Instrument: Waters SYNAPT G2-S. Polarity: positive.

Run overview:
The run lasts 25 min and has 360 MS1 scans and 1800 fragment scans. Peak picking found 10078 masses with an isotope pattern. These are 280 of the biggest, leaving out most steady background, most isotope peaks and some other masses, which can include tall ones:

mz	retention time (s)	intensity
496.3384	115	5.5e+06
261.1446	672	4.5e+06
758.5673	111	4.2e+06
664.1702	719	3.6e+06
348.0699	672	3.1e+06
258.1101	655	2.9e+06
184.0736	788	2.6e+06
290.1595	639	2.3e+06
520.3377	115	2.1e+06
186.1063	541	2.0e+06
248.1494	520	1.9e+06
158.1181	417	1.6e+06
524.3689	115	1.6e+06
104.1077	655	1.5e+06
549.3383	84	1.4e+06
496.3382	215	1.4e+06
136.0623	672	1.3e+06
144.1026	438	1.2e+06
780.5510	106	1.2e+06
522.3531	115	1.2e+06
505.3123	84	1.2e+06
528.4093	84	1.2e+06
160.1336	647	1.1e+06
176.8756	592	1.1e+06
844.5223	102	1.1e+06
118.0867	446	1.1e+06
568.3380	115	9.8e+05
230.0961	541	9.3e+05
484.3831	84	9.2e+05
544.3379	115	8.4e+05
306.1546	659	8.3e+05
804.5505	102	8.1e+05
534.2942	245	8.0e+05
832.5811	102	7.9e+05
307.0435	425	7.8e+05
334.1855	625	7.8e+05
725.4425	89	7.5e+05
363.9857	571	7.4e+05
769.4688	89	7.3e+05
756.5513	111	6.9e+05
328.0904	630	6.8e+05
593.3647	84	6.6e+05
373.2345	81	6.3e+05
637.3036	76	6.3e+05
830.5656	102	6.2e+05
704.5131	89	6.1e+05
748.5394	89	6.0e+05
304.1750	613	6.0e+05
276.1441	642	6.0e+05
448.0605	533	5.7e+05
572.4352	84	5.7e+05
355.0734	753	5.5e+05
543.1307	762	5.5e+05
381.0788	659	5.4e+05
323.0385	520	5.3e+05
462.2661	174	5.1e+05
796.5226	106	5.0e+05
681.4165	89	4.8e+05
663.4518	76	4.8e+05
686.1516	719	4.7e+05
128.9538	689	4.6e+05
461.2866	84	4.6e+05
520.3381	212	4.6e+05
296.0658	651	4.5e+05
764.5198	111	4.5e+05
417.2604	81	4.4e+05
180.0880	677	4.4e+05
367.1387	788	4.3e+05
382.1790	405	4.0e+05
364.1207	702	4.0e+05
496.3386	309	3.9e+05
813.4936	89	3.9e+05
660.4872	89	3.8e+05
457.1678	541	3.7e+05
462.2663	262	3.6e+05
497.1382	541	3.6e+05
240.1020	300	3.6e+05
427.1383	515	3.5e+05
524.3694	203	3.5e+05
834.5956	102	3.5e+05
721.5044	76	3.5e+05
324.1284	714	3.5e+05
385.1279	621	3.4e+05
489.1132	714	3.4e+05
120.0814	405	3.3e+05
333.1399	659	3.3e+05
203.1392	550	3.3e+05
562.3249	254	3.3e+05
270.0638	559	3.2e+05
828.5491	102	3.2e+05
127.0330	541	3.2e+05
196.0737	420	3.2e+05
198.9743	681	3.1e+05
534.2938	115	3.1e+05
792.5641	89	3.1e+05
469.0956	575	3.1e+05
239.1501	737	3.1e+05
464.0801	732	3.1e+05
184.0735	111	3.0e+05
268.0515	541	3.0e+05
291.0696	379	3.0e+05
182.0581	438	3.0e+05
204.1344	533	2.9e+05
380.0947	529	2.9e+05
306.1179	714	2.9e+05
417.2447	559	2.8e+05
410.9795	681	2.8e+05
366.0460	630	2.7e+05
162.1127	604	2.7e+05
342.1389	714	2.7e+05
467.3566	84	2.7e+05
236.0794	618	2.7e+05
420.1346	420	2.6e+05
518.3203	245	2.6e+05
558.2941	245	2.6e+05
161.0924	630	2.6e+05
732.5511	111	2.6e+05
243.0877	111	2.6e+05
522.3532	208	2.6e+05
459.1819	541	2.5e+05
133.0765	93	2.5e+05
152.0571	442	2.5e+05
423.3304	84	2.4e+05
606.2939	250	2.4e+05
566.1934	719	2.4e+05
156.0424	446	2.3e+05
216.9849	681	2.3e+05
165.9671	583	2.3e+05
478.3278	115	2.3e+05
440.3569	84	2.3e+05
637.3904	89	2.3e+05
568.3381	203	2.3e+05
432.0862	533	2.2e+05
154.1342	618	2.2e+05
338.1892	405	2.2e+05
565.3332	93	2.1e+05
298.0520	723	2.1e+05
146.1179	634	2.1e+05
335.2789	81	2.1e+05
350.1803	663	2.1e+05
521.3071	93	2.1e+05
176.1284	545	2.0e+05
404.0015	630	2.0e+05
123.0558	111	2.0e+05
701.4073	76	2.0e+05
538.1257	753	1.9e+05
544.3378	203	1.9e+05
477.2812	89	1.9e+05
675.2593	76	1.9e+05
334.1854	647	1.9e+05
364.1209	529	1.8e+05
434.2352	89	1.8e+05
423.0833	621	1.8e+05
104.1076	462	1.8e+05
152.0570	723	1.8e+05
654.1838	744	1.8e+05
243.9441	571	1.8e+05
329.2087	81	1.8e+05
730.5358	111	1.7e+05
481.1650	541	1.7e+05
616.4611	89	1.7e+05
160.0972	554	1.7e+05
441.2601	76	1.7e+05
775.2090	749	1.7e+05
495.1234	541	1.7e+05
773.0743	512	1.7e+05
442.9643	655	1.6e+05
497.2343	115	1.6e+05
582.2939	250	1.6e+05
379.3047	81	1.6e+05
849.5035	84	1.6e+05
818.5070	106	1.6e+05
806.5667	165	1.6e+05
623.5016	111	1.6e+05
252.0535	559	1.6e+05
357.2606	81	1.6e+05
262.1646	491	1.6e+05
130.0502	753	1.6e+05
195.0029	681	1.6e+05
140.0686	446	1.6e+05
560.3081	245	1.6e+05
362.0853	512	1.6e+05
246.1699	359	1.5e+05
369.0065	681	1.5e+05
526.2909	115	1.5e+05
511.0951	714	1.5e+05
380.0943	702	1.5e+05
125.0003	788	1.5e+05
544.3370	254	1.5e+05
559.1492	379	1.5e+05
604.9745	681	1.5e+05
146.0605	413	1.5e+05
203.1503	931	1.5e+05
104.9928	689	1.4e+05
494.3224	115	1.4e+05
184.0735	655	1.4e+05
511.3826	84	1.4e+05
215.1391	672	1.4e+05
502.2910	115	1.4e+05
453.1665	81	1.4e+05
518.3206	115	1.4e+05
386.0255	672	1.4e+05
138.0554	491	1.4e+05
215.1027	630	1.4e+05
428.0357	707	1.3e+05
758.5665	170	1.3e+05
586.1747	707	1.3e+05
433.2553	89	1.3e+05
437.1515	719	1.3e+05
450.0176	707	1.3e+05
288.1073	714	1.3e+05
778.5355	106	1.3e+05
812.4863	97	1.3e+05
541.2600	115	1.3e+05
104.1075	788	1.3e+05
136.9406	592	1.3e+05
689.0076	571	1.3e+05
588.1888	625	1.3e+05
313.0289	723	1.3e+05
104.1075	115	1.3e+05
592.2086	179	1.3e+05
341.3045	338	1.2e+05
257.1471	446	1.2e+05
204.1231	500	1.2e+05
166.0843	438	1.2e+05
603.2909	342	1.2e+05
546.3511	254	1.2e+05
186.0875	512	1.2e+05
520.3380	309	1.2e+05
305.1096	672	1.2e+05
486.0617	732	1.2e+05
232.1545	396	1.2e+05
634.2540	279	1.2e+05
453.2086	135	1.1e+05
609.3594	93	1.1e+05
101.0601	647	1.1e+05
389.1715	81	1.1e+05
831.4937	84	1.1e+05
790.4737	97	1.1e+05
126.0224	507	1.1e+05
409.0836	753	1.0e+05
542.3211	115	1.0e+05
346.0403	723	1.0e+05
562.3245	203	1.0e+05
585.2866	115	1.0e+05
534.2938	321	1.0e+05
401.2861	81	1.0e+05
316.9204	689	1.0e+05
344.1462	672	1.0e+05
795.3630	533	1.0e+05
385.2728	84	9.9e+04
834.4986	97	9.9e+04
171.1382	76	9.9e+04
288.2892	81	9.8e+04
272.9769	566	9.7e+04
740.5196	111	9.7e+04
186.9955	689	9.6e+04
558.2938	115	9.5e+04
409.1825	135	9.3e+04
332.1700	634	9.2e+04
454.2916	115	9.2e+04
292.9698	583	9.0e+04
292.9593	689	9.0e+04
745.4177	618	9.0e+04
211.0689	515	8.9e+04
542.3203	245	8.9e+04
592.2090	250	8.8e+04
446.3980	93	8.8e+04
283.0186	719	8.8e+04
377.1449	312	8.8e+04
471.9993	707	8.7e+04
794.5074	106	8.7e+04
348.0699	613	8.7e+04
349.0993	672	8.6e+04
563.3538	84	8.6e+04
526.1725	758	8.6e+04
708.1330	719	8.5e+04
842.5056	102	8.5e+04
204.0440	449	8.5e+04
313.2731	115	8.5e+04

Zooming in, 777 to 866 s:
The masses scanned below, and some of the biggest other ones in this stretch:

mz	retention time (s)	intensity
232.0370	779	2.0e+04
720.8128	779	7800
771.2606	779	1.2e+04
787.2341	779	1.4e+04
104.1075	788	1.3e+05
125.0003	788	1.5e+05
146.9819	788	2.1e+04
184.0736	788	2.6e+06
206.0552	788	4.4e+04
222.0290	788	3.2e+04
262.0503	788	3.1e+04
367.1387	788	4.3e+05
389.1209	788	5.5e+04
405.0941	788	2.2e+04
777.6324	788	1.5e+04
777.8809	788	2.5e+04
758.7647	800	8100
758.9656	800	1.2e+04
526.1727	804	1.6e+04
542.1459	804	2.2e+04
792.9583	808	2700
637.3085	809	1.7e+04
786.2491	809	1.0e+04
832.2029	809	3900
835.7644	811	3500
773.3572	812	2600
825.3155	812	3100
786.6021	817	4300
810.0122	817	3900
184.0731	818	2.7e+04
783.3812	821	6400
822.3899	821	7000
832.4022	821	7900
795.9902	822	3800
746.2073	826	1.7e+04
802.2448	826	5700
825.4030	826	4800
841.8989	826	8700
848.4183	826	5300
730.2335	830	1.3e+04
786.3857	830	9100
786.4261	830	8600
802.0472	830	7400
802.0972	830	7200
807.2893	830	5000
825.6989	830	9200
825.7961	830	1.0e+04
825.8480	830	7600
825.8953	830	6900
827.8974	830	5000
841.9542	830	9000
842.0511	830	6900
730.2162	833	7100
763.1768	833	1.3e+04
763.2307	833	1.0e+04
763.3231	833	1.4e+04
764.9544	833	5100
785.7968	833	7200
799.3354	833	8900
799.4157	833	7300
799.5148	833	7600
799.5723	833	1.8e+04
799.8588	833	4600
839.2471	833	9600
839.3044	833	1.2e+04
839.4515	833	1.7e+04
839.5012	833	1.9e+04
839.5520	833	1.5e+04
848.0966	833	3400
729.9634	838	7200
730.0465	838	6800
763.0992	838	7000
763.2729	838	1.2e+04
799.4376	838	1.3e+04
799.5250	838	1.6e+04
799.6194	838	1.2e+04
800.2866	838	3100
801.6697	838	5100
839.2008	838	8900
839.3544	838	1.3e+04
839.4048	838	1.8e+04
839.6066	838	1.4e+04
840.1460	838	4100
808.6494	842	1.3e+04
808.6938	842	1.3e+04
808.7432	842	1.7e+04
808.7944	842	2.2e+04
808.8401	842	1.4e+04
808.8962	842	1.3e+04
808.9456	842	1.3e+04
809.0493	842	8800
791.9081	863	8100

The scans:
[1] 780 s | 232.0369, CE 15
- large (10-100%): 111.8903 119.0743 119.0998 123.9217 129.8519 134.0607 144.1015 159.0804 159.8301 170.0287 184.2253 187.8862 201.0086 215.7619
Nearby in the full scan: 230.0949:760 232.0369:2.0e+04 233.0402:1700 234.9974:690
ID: Tentative composition C8H11NO5P+. Some main peaks are unassigned, so the spectrum may be mixed.

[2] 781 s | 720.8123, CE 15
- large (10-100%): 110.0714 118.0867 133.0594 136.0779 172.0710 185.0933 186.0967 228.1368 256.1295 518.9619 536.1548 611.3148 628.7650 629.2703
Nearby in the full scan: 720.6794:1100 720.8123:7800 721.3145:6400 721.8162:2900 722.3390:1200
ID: Fragments with one fitting formula: 118.0867 C5H12NO2+, 110.0714 C5H8N3+. Formula: undetermined. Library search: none. The spectrum may be mixed.

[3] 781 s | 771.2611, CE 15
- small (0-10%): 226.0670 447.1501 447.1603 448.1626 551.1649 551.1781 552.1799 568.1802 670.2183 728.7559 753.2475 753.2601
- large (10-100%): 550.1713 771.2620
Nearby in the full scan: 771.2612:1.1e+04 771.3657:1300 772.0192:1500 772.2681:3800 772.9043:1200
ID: Ion C28H48N2NaO21+, likely [M+Na]+ of C28H48N2O21; structure open. Confidence 0.84. Class: Organooxygen compounds. The spectrum may be mixed.
Assigned peaks: 447.1603: C16H28N2NaO11+; 551.1649: C22H31O16+; 771.2620: precursor
Ranked candidates for C28H48N2O21 [M+Na]+: alpha-Galp-(1->3)-Galp-(1->4)-GlcpNAc-(1->6)-GalpNAc, CC(=O)NC1C(O)OC(COC2OC(CO)C(OC3OC(CO)C(O)C(OC4OC(CO)C(O)C(O)C4O)C3O)C(O)C2NC(C)=O)C(O)C1O, p=0.21; alpha-Manp-(1->3)-Manp-(1->4)-GlcpNAc-(1->4)-GlcpNAc, CC(=O)NC1C(O)OC(CO)C(OC2OC(CO)C(OC3OC(CO)C(O)C(OC4OC(CO)C(O)C(O)C4O)C3O)C(O)C2NC(C)=O)C1O, p=0.18; CC(=O)NC1C(O)OC(COC2OC(CO)C(OC3OC(CO)C(OC4OC(CO)C(O)C(O)C4O)C(O)C3O)C(O)C2NC(C)=O)C(O)C1O, p=0.11; Glycan Man2a, CC(=O)NC1C(O)OC(CO)C(OC2OC(CO)C(OC3OC(COC4OC(CO)C(O)C(O)C4O)C(O)C(O)C3O)C(O)C2NC(C)=O)C1O, p=0.11; CC(=O)NC1C(O)OC(CO)C(OC2OC(CO)C(OC3OC(CO)C(OC4OC(CO)C(O)C(O)C4O)C(O)C3O)C(O)C2NC(C)=O)C1O, p=0.07; none of these, p=0.32

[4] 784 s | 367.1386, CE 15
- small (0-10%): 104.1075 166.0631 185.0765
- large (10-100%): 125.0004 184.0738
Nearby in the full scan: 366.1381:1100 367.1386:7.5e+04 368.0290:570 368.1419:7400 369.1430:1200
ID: Likely Phosphocholine, C[N+](C)(C)CCOP(=O)([O-])O (C5H14NO4P, [2M+H]+). This ion alone may not settle the call. Confidence 0.89.
Assigned peaks: 104.1075: C5H14NO+ choline; 125.0004: C2H6O4P+; 184.0738: C5H15NO4P+ phosphocholine head group

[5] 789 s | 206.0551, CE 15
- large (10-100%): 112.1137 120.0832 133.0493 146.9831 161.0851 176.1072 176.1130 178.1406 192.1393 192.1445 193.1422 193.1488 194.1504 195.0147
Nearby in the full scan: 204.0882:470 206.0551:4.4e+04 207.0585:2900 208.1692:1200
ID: Comes out with scan 4, and the two masses fit one molecule, C5H14NO4P, as [2M+H]+ there and [M+Na]+ here. So this ion is probably C5H14NNaO4P+.

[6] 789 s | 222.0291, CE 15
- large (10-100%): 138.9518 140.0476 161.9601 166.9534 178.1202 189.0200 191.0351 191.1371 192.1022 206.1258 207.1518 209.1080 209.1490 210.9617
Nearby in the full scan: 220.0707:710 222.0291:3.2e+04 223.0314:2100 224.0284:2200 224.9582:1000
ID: Comes out with scan 4, and the two masses fit one molecule, C5H14NO4P, as [2M+H]+ there and [M+K]+ here. That would make the ion C5H14KNO4P+.

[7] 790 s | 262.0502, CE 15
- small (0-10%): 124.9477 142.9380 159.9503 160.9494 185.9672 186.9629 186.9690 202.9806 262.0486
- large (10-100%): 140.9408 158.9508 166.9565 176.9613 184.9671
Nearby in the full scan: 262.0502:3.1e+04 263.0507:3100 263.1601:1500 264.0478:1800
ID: Reads as inorganic or metal-containing ion. Confidence 0.80.

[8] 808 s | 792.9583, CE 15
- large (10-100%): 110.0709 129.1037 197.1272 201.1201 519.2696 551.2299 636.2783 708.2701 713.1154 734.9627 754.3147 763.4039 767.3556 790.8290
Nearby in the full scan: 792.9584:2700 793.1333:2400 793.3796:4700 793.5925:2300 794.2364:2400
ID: Fragments with one fitting formula: 110.0709 C5H8N3+. Formula: undetermined. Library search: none. The spectrum may be mixed.

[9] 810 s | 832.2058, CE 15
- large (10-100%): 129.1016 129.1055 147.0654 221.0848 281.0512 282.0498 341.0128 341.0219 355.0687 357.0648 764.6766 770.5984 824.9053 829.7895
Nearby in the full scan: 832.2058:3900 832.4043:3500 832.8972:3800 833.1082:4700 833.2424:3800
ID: Formula: undetermined. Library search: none. The spectrum may be mixed.

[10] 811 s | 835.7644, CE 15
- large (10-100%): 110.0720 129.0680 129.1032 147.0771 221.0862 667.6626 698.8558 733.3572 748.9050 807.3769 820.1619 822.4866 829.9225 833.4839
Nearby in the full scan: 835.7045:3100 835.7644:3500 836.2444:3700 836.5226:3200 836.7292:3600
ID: Fragments with one fitting formula: 147.0771 C5H11N2O3+, 129.1032 C6H13N2O+. Formula: undetermined. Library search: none. The spectrum may be mixed.

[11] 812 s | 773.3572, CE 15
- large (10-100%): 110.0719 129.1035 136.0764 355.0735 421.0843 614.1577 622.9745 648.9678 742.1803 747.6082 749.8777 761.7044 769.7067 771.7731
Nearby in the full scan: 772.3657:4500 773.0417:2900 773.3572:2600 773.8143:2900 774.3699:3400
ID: Fragments with one fitting formula: 136.0764 C8H10NO+. Formula: undetermined. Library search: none. The spectrum may be mixed.

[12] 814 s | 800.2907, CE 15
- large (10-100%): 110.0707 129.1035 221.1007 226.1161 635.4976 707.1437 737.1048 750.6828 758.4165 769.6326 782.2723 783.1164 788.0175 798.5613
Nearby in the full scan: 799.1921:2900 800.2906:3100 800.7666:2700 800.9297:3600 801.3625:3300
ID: Formula: undetermined. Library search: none. The spectrum may be mixed.

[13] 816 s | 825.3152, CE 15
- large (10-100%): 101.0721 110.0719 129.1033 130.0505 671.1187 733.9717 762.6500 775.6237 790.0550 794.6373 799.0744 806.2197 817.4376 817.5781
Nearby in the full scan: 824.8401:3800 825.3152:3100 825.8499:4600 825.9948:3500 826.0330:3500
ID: Fragments with one fitting formula: 130.0505 C5H8NO3+, 129.1033 C6H13N2O+. Formula: undetermined. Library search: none. The spectrum may be mixed.

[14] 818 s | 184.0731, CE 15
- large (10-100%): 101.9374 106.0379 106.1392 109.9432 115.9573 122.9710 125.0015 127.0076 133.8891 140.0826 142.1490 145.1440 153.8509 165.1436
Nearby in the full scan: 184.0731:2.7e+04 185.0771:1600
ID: The ion is C5H15NO4P+. A better scan would help confirm this. Some main peaks are unassigned, so the spectrum may be mixed.

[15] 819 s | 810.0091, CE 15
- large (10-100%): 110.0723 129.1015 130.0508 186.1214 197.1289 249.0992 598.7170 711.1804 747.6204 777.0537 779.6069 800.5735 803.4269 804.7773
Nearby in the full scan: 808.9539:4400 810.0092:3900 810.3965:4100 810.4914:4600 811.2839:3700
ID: Fragments with one fitting formula: 130.0508 C5H8NO3+. Formula: undetermined. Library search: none. The spectrum may be mixed.

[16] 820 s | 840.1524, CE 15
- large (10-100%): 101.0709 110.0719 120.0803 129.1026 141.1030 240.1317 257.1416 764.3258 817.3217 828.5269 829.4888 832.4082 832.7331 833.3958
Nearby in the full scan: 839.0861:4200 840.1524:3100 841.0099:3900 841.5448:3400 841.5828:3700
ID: Fragments with one fitting formula: 141.1030 C7H13N2O+, 129.1026 C6H13N2O+, 120.0803 C8H10N+, 101.0709 C4H9N2O+. Formula: undetermined. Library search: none. The spectrum may be mixed.

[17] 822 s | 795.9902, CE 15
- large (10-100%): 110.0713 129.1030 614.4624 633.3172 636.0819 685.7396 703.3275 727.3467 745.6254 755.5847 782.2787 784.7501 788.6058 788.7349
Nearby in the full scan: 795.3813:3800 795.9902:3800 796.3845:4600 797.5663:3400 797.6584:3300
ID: Fragments with one fitting formula: 129.1030 C6H13N2O+, 110.0713 C5H8N3+. Formula: undetermined. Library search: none. The spectrum may be mixed.

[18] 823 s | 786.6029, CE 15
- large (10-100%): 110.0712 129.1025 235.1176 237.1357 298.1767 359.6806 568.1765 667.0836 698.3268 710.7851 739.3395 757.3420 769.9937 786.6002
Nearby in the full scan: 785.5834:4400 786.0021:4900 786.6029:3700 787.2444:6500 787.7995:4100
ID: The ion is C44H85NO8P+. A better scan would help confirm this. Some main peaks are unassigned, so the spectrum may be mixed. The spectrum may be mixed.

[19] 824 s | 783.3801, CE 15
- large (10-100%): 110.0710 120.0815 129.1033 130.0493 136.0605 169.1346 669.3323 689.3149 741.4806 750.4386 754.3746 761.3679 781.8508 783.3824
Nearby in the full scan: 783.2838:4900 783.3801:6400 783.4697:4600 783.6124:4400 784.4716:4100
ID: Fragments with one fitting formula: 169.1346 C9H17N2O+, 129.1033 C6H13N2O+, 120.0815 C8H10N+, 110.0710 C5H8N3+. Formula: undetermined. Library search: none. The spectrum may be mixed.

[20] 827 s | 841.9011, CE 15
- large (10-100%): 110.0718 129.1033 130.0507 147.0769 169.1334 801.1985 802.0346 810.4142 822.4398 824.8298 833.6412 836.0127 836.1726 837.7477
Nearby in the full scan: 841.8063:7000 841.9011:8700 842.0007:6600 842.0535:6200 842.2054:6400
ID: Reads as multiply charged ion. This ion alone may not settle the call. Confidence 0.90. The spectrum may be mixed.

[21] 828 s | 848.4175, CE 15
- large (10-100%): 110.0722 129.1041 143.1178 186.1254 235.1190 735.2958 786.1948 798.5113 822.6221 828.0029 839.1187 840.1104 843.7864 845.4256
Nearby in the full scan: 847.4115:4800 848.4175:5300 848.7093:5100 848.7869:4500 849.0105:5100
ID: Formula: undetermined. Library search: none. The spectrum may be mixed.

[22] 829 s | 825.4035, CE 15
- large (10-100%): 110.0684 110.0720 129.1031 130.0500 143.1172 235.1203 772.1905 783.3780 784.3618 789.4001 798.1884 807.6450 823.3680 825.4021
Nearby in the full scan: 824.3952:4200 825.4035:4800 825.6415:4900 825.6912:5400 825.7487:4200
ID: Fragments with one fitting formula: 130.0500 C5H8NO3+, 129.1031 C6H13N2O+. Formula: undetermined. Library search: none. The spectrum may be mixed.

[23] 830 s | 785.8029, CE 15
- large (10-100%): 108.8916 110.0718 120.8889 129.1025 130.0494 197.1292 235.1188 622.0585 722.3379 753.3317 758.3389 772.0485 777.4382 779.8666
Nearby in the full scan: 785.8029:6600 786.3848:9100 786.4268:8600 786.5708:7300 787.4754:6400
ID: Fragments with one fitting formula: 130.0494 C5H8NO3+, 129.1025 C6H13N2O+. Formula: undetermined. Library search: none. The spectrum may be mixed.

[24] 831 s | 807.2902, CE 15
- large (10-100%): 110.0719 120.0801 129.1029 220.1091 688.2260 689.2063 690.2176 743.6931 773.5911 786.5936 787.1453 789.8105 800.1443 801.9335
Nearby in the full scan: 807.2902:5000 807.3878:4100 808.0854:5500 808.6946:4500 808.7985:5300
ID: Fragments with one fitting formula: 129.1029 C6H13N2O+. Formula: undetermined. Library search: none. The spectrum may be mixed.

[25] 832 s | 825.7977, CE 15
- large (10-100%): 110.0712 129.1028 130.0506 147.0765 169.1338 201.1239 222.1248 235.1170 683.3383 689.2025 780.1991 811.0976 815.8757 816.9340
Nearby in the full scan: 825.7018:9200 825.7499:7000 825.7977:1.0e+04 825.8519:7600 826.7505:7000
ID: Fragments with one fitting formula: 147.0765 C5H11N2O3+, 130.0506 C5H8NO3+, 129.1028 C6H13N2O+, 110.0712 C5H8N3+. Formula: undetermined. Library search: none. The spectrum may be mixed.

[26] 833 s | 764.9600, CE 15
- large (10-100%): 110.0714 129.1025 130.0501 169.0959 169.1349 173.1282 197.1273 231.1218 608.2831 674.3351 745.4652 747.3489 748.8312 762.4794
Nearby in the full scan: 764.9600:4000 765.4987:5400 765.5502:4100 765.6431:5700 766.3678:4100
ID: Fragments with one fitting formula: 130.0501 C5H8NO3+, 110.0714 C5H8N3+. Formula: undetermined. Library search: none. The spectrum may be mixed.

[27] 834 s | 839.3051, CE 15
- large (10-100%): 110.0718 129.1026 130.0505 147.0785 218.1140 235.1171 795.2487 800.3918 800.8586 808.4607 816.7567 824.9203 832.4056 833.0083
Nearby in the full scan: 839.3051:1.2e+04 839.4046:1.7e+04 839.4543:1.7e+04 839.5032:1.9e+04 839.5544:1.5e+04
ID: Fragments with one fitting formula: 130.0505 C5H8NO3+, 129.1026 C6H13N2O+. Formula: undetermined. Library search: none. The spectrum may be mixed.

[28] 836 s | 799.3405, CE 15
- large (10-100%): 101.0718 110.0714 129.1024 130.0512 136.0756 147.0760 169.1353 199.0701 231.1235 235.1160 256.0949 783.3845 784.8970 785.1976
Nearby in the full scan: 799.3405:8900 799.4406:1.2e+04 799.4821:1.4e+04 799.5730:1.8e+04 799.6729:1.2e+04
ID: Fragments with one fitting formula: 147.0760 C5H11N2O3+, 110.0714 C5H8N3+, 101.0718 C4H9N2O+. Formula: undetermined. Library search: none. The spectrum may be mixed.

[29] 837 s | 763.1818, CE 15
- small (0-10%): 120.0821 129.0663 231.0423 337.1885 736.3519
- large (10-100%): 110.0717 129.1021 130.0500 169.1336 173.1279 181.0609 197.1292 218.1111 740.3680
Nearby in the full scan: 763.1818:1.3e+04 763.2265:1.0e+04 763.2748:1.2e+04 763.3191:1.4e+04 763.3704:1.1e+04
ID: Fragments with one fitting formula: 130.0500 C5H8NO3+, 129.0663 C5H9N2O2+. Formula: undetermined. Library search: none. The spectrum may be mixed.

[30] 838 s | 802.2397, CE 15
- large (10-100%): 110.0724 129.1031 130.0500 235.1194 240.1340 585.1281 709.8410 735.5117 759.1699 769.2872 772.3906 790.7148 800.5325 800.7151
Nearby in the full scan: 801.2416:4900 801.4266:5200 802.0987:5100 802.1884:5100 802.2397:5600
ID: Fragments with one fitting formula: 130.0500 C5H8NO3+, 129.1031 C6H13N2O+. Formula: undetermined. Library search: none. The spectrum may be mixed.

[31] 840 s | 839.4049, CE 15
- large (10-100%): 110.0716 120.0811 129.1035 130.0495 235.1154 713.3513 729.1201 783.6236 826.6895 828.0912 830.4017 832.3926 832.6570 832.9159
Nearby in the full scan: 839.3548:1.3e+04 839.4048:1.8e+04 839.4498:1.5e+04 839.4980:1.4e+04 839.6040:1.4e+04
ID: Fragments with one fitting formula: 130.0495 C5H8NO3+, 120.0811 C8H10N+, 110.0716 C5H8N3+. Formula: undetermined. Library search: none. The spectrum may be mixed.

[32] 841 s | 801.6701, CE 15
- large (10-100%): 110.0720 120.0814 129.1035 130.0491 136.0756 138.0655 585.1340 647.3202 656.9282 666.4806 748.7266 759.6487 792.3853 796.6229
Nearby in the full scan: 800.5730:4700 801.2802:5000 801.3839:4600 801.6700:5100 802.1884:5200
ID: Fragments with one fitting formula: 120.0814 C8H10N+. Formula: undetermined. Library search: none. The spectrum may be mixed.

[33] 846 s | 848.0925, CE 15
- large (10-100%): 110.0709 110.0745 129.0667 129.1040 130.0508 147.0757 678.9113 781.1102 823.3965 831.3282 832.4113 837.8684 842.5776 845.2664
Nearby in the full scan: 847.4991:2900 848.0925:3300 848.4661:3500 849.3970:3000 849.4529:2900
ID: Fragments with one fitting formula: 130.0508 C5H8NO3+, 110.0709 C5H8N3+. Formula: undetermined. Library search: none. The spectrum may be mixed.

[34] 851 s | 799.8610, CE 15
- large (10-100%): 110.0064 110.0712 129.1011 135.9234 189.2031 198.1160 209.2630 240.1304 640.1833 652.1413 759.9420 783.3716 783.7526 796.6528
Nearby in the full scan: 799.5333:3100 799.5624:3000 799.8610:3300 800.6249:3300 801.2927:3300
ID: Fragments with one fitting formula: 110.0712 C5H8N3+. Formula: undetermined. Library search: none. The spectrum may be mixed.

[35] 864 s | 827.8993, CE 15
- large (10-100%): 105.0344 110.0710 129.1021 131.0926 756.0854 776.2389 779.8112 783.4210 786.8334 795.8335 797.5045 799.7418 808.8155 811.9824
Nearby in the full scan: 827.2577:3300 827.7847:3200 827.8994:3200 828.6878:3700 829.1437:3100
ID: Fragments with one fitting formula: 110.0710 C5H8N3+. Formula: undetermined. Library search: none. The spectrum may be mixed.

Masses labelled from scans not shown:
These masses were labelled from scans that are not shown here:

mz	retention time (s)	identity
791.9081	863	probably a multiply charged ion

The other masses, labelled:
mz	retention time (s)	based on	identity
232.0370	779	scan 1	tentatively C8H11NO5P+ (the spectrum may be mixed)
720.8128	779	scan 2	unknown
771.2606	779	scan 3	probably C28H48N2O21 [M+Na]+ (the spectrum may be mixed)
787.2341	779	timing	probably [M+K]+ of the molecule that gives 771.2606 (C28H48N2O21)
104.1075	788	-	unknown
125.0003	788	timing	probably an in-source fragment of the molecule that gives 367.1387 (likely Phosphocholine)
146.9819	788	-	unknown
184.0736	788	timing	probably [M+H]+ of the molecule that gives 367.1387 (likely Phosphocholine)
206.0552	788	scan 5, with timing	probably [M+Na]+ of the molecule that gives 367.1387 (likely Phosphocholine)
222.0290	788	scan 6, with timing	probably [M+K]+ of the molecule that gives 367.1387 (likely Phosphocholine)
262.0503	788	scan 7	probably an inorganic or metal-containing ion
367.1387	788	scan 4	likely Phosphocholine, C5H14NO4P [2M+H]+
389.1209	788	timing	probably [2M+Na]+ of the molecule that gives 367.1387 (likely Phosphocholine)
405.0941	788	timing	probably [2M+K]+ of the molecule that gives 367.1387 (likely Phosphocholine)
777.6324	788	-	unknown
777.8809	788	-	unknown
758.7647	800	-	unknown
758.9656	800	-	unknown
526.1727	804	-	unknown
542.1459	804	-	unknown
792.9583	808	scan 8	unknown
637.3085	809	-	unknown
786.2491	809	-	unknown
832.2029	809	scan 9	unknown
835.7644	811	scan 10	unknown
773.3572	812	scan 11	unknown
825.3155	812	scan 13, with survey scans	probably an isotope peak of 824.9882
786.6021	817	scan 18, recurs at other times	probably C44H85NO8P+ (the spectrum may be mixed) (perhaps background, or a peak's tail)
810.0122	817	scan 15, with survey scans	probably an isotope peak of 809.6807
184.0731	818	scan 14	probably C5H15NO4P+ (the spectrum may be mixed)
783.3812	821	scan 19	unknown
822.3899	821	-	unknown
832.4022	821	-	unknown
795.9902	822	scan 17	unknown
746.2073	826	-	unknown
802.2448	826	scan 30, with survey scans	probably an isotope peak of 801.9035
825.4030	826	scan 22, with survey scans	probably an isotope peak of 825.0643
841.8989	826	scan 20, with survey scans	probably an isotope peak of 841.5602
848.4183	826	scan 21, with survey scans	probably an isotope peak of 848.0734
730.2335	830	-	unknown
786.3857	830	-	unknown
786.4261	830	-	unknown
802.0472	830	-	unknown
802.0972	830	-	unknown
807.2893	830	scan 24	unknown
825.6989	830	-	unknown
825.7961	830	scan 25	unknown
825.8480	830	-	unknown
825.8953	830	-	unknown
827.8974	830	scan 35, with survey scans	probably an isotope peak of 827.4045
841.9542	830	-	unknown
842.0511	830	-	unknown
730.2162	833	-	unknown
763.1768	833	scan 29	unknown
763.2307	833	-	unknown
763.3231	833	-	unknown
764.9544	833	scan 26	unknown
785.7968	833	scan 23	unknown
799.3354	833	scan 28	unknown
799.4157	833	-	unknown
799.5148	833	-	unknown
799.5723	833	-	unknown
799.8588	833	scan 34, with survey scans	probably an isotope peak of 799.5148
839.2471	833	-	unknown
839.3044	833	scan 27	unknown
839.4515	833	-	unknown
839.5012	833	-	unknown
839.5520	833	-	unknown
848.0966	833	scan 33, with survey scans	probably an isotope peak of 847.0936
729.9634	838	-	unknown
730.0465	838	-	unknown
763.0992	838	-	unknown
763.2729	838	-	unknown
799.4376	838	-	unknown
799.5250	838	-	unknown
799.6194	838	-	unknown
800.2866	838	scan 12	unknown
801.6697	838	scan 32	unknown
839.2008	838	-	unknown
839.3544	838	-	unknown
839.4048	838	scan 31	unknown
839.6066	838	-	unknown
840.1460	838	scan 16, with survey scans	probably an isotope peak of 839.8237
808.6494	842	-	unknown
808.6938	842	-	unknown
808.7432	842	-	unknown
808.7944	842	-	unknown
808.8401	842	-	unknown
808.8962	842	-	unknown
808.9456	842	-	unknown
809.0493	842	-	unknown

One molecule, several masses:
- At 779 s, 2 masses probably come from one molecule, C28H48N2O21: 771.2606 [M+Na]+ and 787.2341 [M+K]+.
- At 788 s, 7 masses probably come from one molecule, likely Phosphocholine (C5H14NO4P): 367.1387 [2M+H]+, 184.0736 [M+H]+, 206.0552 [M+Na]+, 222.0290 [M+K]+, 389.1209 [2M+Na]+, 405.0941 [2M+K]+ and 125.0003 fragment.